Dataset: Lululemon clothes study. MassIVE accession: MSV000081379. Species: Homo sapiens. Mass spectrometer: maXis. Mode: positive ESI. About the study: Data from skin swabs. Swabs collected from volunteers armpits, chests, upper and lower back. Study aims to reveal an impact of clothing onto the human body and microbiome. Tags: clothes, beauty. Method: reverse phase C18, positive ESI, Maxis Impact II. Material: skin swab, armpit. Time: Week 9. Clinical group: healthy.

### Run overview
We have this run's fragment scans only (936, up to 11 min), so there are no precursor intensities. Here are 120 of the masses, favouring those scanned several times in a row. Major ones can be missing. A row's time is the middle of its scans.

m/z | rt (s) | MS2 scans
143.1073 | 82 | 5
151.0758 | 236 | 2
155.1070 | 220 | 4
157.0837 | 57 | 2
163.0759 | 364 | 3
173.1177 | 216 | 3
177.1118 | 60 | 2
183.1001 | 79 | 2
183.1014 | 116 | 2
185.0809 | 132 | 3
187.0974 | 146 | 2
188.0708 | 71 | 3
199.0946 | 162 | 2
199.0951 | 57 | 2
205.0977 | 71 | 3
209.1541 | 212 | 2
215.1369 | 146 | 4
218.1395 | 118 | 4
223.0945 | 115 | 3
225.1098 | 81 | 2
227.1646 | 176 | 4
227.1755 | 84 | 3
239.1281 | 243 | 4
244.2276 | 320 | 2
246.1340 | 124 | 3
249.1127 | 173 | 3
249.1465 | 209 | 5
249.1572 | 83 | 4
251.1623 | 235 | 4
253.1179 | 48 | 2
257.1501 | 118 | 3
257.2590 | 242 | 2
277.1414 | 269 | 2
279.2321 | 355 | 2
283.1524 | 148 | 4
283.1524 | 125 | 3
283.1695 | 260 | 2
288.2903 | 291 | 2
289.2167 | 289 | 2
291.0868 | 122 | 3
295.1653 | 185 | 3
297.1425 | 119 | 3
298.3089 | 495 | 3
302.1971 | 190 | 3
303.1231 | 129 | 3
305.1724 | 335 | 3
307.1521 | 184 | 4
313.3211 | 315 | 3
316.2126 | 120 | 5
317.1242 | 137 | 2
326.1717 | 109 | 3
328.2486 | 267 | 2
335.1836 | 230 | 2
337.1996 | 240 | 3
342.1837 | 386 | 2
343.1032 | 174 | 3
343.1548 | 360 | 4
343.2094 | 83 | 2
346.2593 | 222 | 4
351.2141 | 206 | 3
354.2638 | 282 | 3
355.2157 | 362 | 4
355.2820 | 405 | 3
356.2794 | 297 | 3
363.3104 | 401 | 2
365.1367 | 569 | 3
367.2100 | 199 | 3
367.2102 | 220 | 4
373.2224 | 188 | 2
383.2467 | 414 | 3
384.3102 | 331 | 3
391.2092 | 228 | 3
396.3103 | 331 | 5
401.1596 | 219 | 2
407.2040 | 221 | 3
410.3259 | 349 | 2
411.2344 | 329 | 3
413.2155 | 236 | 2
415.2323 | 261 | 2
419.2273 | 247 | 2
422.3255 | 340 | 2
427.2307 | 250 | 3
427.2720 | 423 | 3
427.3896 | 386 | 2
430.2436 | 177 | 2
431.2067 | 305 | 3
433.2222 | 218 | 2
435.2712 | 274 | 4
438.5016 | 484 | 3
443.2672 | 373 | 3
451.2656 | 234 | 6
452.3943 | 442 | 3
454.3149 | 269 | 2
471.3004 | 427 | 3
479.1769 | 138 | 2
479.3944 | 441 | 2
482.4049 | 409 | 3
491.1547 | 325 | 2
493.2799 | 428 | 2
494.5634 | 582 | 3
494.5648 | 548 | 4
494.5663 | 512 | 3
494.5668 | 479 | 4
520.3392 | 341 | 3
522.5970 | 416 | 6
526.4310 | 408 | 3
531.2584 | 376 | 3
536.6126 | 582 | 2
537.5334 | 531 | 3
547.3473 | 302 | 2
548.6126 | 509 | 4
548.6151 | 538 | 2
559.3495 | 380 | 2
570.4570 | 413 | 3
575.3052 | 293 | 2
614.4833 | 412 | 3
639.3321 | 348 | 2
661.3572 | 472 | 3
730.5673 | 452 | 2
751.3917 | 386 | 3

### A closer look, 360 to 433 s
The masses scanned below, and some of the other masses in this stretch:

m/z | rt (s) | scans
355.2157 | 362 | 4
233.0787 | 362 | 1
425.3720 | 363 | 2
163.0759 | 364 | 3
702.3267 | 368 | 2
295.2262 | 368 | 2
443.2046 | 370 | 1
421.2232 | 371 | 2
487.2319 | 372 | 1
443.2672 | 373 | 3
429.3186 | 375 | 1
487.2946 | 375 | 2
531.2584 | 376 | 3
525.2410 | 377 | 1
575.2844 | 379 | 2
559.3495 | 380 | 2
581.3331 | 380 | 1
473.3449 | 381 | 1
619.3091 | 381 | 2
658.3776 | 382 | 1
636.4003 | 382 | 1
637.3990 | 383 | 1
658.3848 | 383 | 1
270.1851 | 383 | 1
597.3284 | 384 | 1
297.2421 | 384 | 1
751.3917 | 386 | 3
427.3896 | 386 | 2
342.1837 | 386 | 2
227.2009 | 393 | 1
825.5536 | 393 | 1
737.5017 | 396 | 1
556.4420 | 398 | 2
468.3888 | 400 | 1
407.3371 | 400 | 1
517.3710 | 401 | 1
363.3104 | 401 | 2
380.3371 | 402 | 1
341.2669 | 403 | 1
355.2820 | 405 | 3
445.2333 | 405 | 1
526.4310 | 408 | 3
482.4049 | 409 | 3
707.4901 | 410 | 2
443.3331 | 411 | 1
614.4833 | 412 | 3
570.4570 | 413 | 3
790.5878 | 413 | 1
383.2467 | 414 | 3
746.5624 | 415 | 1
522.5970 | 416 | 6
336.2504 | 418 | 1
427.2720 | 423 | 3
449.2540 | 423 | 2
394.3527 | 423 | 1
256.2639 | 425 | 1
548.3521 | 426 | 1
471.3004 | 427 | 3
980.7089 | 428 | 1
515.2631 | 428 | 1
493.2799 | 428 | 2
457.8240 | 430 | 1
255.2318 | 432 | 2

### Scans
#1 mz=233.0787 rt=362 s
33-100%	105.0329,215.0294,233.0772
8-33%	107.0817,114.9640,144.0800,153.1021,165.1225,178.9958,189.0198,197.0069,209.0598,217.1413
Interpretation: Best ion formula, uncertain: C11H14NaO4+. A better scan would help confirm this.

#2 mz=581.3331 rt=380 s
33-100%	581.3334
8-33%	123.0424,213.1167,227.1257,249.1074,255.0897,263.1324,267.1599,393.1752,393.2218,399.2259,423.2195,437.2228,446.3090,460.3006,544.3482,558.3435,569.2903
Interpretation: Best ion formula, uncertain: C29H50NaO10+.

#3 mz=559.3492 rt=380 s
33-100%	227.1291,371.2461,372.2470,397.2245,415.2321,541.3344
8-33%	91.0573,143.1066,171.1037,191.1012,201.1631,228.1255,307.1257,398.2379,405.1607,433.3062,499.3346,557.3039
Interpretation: Best ion formula, uncertain: C29H51O10+.

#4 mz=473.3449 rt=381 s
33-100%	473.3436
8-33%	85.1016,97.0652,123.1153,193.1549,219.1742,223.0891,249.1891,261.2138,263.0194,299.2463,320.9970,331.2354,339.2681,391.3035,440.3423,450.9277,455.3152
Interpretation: Best ion formula, uncertain: C24H50NaO7+. Another ion of the same compound would help confirm this.

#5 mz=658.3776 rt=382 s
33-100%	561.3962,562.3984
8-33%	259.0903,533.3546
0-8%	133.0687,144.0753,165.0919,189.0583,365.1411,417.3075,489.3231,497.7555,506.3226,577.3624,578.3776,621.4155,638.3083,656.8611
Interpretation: Best ion formula, uncertain: C28H61NNaO12S+. Another ion of the same compound would help confirm this. Confidence 0.80.

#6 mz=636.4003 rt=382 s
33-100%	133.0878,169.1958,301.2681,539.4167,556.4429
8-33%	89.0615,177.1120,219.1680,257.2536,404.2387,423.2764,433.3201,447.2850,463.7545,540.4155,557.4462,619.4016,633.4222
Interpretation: Precursor loses C8H13NO5 to 433.3201. Best ion formula, uncertain: C28H62NO12S+. A better scan would help confirm this.

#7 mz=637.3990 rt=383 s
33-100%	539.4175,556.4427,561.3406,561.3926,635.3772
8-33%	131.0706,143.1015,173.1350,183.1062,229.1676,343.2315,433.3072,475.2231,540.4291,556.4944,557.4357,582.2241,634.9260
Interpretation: Best ion formula, uncertain: C28H62NO12S+. The selected precursor is its M+1 isotope peak.

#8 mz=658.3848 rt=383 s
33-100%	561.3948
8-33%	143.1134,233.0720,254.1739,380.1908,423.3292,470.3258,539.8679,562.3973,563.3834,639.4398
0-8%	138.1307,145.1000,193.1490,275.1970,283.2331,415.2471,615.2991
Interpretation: Best ion formula, uncertain: C28H61NNaO12S+. Another ion of the same compound would help confirm this. Confidence 0.74.

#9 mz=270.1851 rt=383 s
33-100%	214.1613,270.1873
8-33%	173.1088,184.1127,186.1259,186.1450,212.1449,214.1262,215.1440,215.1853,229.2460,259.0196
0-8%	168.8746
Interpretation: Best ion formula, uncertain: C18H24NO+. Confidence 0.71.
Chance of each structure:
Allylprodine, C=CCC1CN(C)CCC1(OC(=O)CC)c1ccccc1 as [M+H-H2O]+ (0.26)
CC(=O)CC(C)c1cncc(C2C(C)=CC=CC2C)c1 as [M+H]+ (0.03)
something else (0.71)

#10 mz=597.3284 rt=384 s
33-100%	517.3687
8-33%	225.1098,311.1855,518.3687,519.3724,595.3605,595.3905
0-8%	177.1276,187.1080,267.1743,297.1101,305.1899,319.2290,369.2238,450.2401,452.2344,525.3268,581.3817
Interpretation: Tentatively CCCCCCCCCCCCOCCOCCOCCOCCOCCOCCOCCOS(=O)(=O)O or a related isomer (C26H54O11S, [M+Na]+). Confidence 0.63. Likely class: Organic sulfuric acids and derivatives. A better scan would help confirm this.

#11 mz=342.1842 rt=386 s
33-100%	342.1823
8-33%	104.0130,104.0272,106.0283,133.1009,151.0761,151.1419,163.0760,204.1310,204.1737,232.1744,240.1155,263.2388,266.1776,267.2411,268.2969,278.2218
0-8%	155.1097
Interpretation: Tentative formulas, best first: C16H28N3O3S+, score 0.10. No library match.

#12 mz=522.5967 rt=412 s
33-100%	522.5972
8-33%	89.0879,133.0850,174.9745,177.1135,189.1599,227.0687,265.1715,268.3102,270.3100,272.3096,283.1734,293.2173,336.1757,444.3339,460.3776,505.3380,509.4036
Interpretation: Best ion formula, uncertain: C36H76N+. Much of the strong signal is not assigned to this ion.

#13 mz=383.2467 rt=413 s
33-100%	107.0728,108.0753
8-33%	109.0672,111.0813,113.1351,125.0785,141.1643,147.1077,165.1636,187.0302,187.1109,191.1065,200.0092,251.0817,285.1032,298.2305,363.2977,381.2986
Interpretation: Ion formula C18H39O6S+; adduct and structure open. A better scan would help confirm this. Much of the strong signal is not assigned to this ion.

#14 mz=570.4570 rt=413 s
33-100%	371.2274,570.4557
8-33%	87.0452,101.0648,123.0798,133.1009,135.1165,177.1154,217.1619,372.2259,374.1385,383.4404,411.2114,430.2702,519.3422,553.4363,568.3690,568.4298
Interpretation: Ion formula C29H64NO9+; adduct and structure open. Confidence 0.95. Likely class: Organooxygen compounds. A better scan would help confirm this.

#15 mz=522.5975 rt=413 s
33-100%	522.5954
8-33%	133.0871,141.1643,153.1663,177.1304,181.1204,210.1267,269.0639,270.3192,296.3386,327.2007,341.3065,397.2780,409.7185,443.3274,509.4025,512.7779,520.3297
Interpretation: Best ion formula, uncertain: C36H76N+.

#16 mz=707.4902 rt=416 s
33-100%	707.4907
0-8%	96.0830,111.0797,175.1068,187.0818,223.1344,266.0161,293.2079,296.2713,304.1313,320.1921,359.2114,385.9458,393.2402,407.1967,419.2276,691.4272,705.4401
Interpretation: Best ion formula, uncertain: C35H72NaO12+. Another ion of the same compound would help confirm this.

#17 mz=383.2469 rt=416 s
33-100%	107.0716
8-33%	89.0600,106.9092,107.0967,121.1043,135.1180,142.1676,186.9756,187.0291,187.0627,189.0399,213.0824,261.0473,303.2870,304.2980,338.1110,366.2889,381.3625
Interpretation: Ion formula C18H39O6S+; adduct and structure open. A better scan would help confirm this. Much of the strong signal is not assigned to this ion.

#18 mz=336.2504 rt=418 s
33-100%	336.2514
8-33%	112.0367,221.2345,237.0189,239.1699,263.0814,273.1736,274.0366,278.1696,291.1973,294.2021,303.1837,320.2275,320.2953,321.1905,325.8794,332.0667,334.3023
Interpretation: Precursor loses C3H6 to 294.2021. Best ion formula, uncertain: C18H35NNaO3+. Another ion of the same compound would help confirm this.

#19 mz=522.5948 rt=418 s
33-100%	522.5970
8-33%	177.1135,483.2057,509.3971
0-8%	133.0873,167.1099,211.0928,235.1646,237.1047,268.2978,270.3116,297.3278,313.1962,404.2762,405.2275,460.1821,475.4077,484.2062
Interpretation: Best ion formula, uncertain: C36H76N+. A better scan would help confirm this.

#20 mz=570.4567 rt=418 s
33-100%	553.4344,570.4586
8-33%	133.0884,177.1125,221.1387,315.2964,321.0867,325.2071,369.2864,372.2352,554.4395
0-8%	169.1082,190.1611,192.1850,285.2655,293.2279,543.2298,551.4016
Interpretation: Precursor loses NH3 to 553.4344. Ion formula C29H64NO9+; adduct and structure open. Confidence 0.95. Likely class: Organooxygen compounds. A better scan would help confirm this.

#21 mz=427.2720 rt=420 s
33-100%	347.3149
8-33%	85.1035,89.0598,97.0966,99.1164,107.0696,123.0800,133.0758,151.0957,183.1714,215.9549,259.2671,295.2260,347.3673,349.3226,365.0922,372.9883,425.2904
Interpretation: Precursor loses SO3 to 347.3149. [M+H]+ of C20H42O7S; probably 2-[2-(2-tetradecoxyethoxy)ethoxy]ethyl hydrogen sulfate, CCCCCCCCCCCCCCOCCOCCOCCOS(=O)(=O)O or a near isomer. Confidence 0.72. Likely class: Organic sulfuric acids and derivatives.

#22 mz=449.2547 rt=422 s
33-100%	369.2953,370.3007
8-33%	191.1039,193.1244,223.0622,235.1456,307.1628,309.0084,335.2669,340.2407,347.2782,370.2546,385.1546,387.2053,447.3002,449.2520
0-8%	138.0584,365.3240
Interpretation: Comes out with scan 21, and together they fit one molecule, C20H42O7S, as [M+H]+ there and [M+Na]+ here. So this ion is probably C20H42NaO7S+.
Chance of each structure for C20H42O7S [M+Na]+:
2-[2-(2-tetradecoxyethoxy)ethoxy]ethyl hydrogen sulfate, CCCCCCCCCCCCCCOCCOCCOCCOS(=O)(=O)O (0.45)
something else (0.55)

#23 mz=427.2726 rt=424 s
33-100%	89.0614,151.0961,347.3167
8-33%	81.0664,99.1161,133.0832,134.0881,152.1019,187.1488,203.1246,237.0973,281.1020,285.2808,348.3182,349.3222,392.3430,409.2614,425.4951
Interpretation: Precursor loses H2O to 409.2614, SO3 to 347.3167. [M+H]+ of C20H42O7S; probably 2-[2-(2-tetradecoxyethoxy)ethoxy]ethyl hydrogen sulfate, CCCCCCCCCCCCCCOCCOCCOCCOS(=O)(=O)O or a near isomer.

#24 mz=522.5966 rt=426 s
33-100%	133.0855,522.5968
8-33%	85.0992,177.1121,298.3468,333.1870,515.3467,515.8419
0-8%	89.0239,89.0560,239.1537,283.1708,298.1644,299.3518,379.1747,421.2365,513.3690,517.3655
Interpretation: Best ion formula, uncertain: C36H76N+.

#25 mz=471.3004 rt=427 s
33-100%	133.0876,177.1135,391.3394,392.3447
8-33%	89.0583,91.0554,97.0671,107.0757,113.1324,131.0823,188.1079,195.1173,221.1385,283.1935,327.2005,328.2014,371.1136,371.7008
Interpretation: Ion formula C22H47O8S+; adduct and structure open. A better scan would help confirm this.

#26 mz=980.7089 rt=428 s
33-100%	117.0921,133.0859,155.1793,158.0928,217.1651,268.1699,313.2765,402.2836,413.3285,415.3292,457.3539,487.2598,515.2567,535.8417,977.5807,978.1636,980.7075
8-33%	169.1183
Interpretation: Fragments with one fitting formula: 155.1793 C11H23+. No formula scored well. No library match.

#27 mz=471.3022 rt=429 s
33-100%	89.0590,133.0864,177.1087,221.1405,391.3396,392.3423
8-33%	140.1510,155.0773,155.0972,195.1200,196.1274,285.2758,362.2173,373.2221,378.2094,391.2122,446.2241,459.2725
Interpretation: Best ion formula, uncertain: C22H47O8S+. A better scan would help confirm this. Confidence 0.54.

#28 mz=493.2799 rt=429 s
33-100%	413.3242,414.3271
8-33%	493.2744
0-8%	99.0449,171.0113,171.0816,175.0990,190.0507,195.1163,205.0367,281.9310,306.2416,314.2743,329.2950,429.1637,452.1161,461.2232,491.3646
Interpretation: Precursor loses SO3 to 413.3242. Tentatively CCCCCCCCCCCCCCOCCOCCOCCOCCOS(=O)(=O)O or a related isomer (C22H46O8S, [M+Na]+). Another ion of the same compound would help confirm this. Confidence 0.54.

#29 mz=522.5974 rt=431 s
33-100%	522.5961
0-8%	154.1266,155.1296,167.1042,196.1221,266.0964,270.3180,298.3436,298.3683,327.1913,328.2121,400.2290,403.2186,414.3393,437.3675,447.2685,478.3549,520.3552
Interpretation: Best ion formula, uncertain: C36H76N+. A better scan would help confirm this.

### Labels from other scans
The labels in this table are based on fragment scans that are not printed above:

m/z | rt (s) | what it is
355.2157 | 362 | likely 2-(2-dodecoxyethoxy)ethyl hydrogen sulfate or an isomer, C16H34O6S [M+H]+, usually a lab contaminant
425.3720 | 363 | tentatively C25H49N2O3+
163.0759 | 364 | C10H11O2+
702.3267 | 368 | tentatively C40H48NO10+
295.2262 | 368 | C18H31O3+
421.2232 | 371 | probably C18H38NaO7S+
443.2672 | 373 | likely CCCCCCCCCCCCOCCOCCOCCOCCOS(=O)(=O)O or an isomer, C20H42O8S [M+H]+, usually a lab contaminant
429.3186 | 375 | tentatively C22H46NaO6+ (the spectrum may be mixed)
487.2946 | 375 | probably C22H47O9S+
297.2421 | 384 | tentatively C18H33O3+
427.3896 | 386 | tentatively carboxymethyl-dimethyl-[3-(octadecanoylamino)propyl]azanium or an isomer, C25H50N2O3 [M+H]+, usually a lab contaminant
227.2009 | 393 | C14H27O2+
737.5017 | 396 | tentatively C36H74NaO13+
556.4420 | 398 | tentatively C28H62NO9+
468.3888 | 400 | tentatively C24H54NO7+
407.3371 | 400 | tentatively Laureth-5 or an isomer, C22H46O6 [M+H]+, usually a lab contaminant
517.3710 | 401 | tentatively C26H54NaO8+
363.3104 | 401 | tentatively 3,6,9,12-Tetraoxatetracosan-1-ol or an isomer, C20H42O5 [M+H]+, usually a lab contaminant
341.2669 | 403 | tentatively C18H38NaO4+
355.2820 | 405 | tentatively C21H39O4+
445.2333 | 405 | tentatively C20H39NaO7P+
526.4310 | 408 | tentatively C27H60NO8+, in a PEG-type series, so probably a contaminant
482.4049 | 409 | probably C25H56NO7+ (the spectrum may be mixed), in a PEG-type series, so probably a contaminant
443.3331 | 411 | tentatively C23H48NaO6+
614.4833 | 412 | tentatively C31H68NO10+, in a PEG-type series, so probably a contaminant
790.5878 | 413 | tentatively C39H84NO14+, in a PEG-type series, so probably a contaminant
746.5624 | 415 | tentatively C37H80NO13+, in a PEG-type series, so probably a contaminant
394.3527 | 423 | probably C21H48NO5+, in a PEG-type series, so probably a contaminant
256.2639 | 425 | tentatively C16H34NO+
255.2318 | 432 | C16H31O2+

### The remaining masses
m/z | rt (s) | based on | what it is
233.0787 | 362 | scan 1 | tentatively C11H14NaO4+
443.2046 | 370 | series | likely an ethoxylated polymer, one of a series 44.026 Da apart in neutral mass
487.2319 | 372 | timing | probably [M+2Na-H]+ of the molecule that gives 443.2672 (likely CCCCCCCCCCCCOCCOCCOCCOCCOS(=O)(=O)O or an isomer), usually a lab contaminant
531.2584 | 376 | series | likely an ethoxylated polymer, one of a series 44.026 Da apart in neutral mass
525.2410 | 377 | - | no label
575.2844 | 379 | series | likely an ethoxylated polymer, one of a series 44.026 Da apart in neutral mass
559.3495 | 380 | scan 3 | tentatively C29H51O10+
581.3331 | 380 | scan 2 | tentatively C29H50NaO10+
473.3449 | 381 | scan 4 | tentatively C24H50NaO7+
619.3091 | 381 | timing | probably [M+2Na-H]+ of the molecule that gives 597.3284 (tentatively CCCCCCCCCCCCOCCOCCOCCOCCOCCOCCOCCOS(=O)(=O)O or an isomer), usually a lab contaminant
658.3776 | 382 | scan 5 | tentatively C28H61NNaO12S+
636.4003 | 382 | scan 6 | tentatively C28H62NO12S+
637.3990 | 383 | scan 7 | perhaps an isotope peak of C28H62NO12S+
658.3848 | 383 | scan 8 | tentatively C28H61NNaO12S+
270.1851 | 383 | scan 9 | tentatively C18H24NO+
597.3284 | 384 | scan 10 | tentatively CCCCCCCCCCCCOCCOCCOCCOCCOCCOCCOCCOS(=O)(=O)O or an isomer, C26H54O11S [M+Na]+, usually a lab contaminant
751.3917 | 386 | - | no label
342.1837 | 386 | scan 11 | no label
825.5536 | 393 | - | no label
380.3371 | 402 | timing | probably [M+NH4]+ of the molecule that gives 363.3104 (tentatively 3,6,9,12-Tetraoxatetracosan-1-ol or an isomer), usually a lab contaminant
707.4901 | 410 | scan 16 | tentatively C35H72NaO12+
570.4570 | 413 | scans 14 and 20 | probably C29H64NO9+, in a PEG-type series, so probably a contaminant
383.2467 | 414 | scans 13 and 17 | probably C18H39O6S+ (the spectrum may be mixed)
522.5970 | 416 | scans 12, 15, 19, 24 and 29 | tentatively C36H76N+ (the spectrum may be mixed)
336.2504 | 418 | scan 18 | tentatively C18H35NNaO3+
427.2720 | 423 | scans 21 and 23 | likely 2-[2-(2-tetradecoxyethoxy)ethoxy]ethyl hydrogen sulfate or an isomer, C20H42O7S [M+H]+, usually a lab contaminant
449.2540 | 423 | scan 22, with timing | probably [M+Na]+ of the molecule that gives 427.2720 (C20H42O7S), usually a lab contaminant
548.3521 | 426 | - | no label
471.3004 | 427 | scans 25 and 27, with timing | probably [M+H]+ of the molecule that gives 493.2799 (tentatively CCCCCCCCCCCCCCOCCOCCOCCOCCOS(=O)(=O)O or an isomer), usually a lab contaminant
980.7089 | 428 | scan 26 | no label
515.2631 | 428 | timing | probably [M+2Na-H]+ of the molecule that gives 493.2799 (tentatively CCCCCCCCCCCCCCOCCOCCOCCOCCOS(=O)(=O)O or an isomer), usually a lab contaminant
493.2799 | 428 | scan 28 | tentatively CCCCCCCCCCCCCCOCCOCCOCCOCCOS(=O)(=O)O or an isomer, C22H46O8S [M+Na]+, usually a lab contaminant
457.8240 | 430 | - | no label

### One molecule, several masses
- At 373 s, 2 masses probably come from one molecule, likely CCCCCCCCCCCCOCCOCCOCCOCCOS(=O)(=O)O or an isomer (C20H42O8S), usually a lab contaminant: 443.2672 [M+H]+ and 487.2319 [M+2Na-H]+.
- At 384 s, 2 masses probably come from one molecule, tentatively CCCCCCCCCCCCOCCOCCOCCOCCOCCOCCOCCOS(=O)(=O)O or an isomer (C26H54O11S), usually a lab contaminant: 597.3284 [M+Na]+ and 619.3091 [M+2Na-H]+.
- At 401 s, 2 masses probably come from one molecule, tentatively 3,6,9,12-Tetraoxatetracosan-1-ol or an isomer (C20H42O5), usually a lab contaminant: 363.3104 [M+H]+ and 380.3371 [M+NH4]+.
- At 423 s, 2 masses probably come from one molecule, likely 2-[2-(2-tetradecoxyethoxy)ethoxy]ethyl hydrogen sulfate or an isomer (C20H42O7S), usually a lab contaminant: 427.2720 [M+H]+ and 449.2540 [M+Na]+.
- At 428 s, 3 masses probably come from one molecule, tentatively CCCCCCCCCCCCCCOCCOCCOCCOCCOS(=O)(=O)O or an isomer (C22H46O8S), usually a lab contaminant: 493.2799 [M+Na]+, 471.3004 [M+H]+ and 515.2631 [M+2Na-H]+.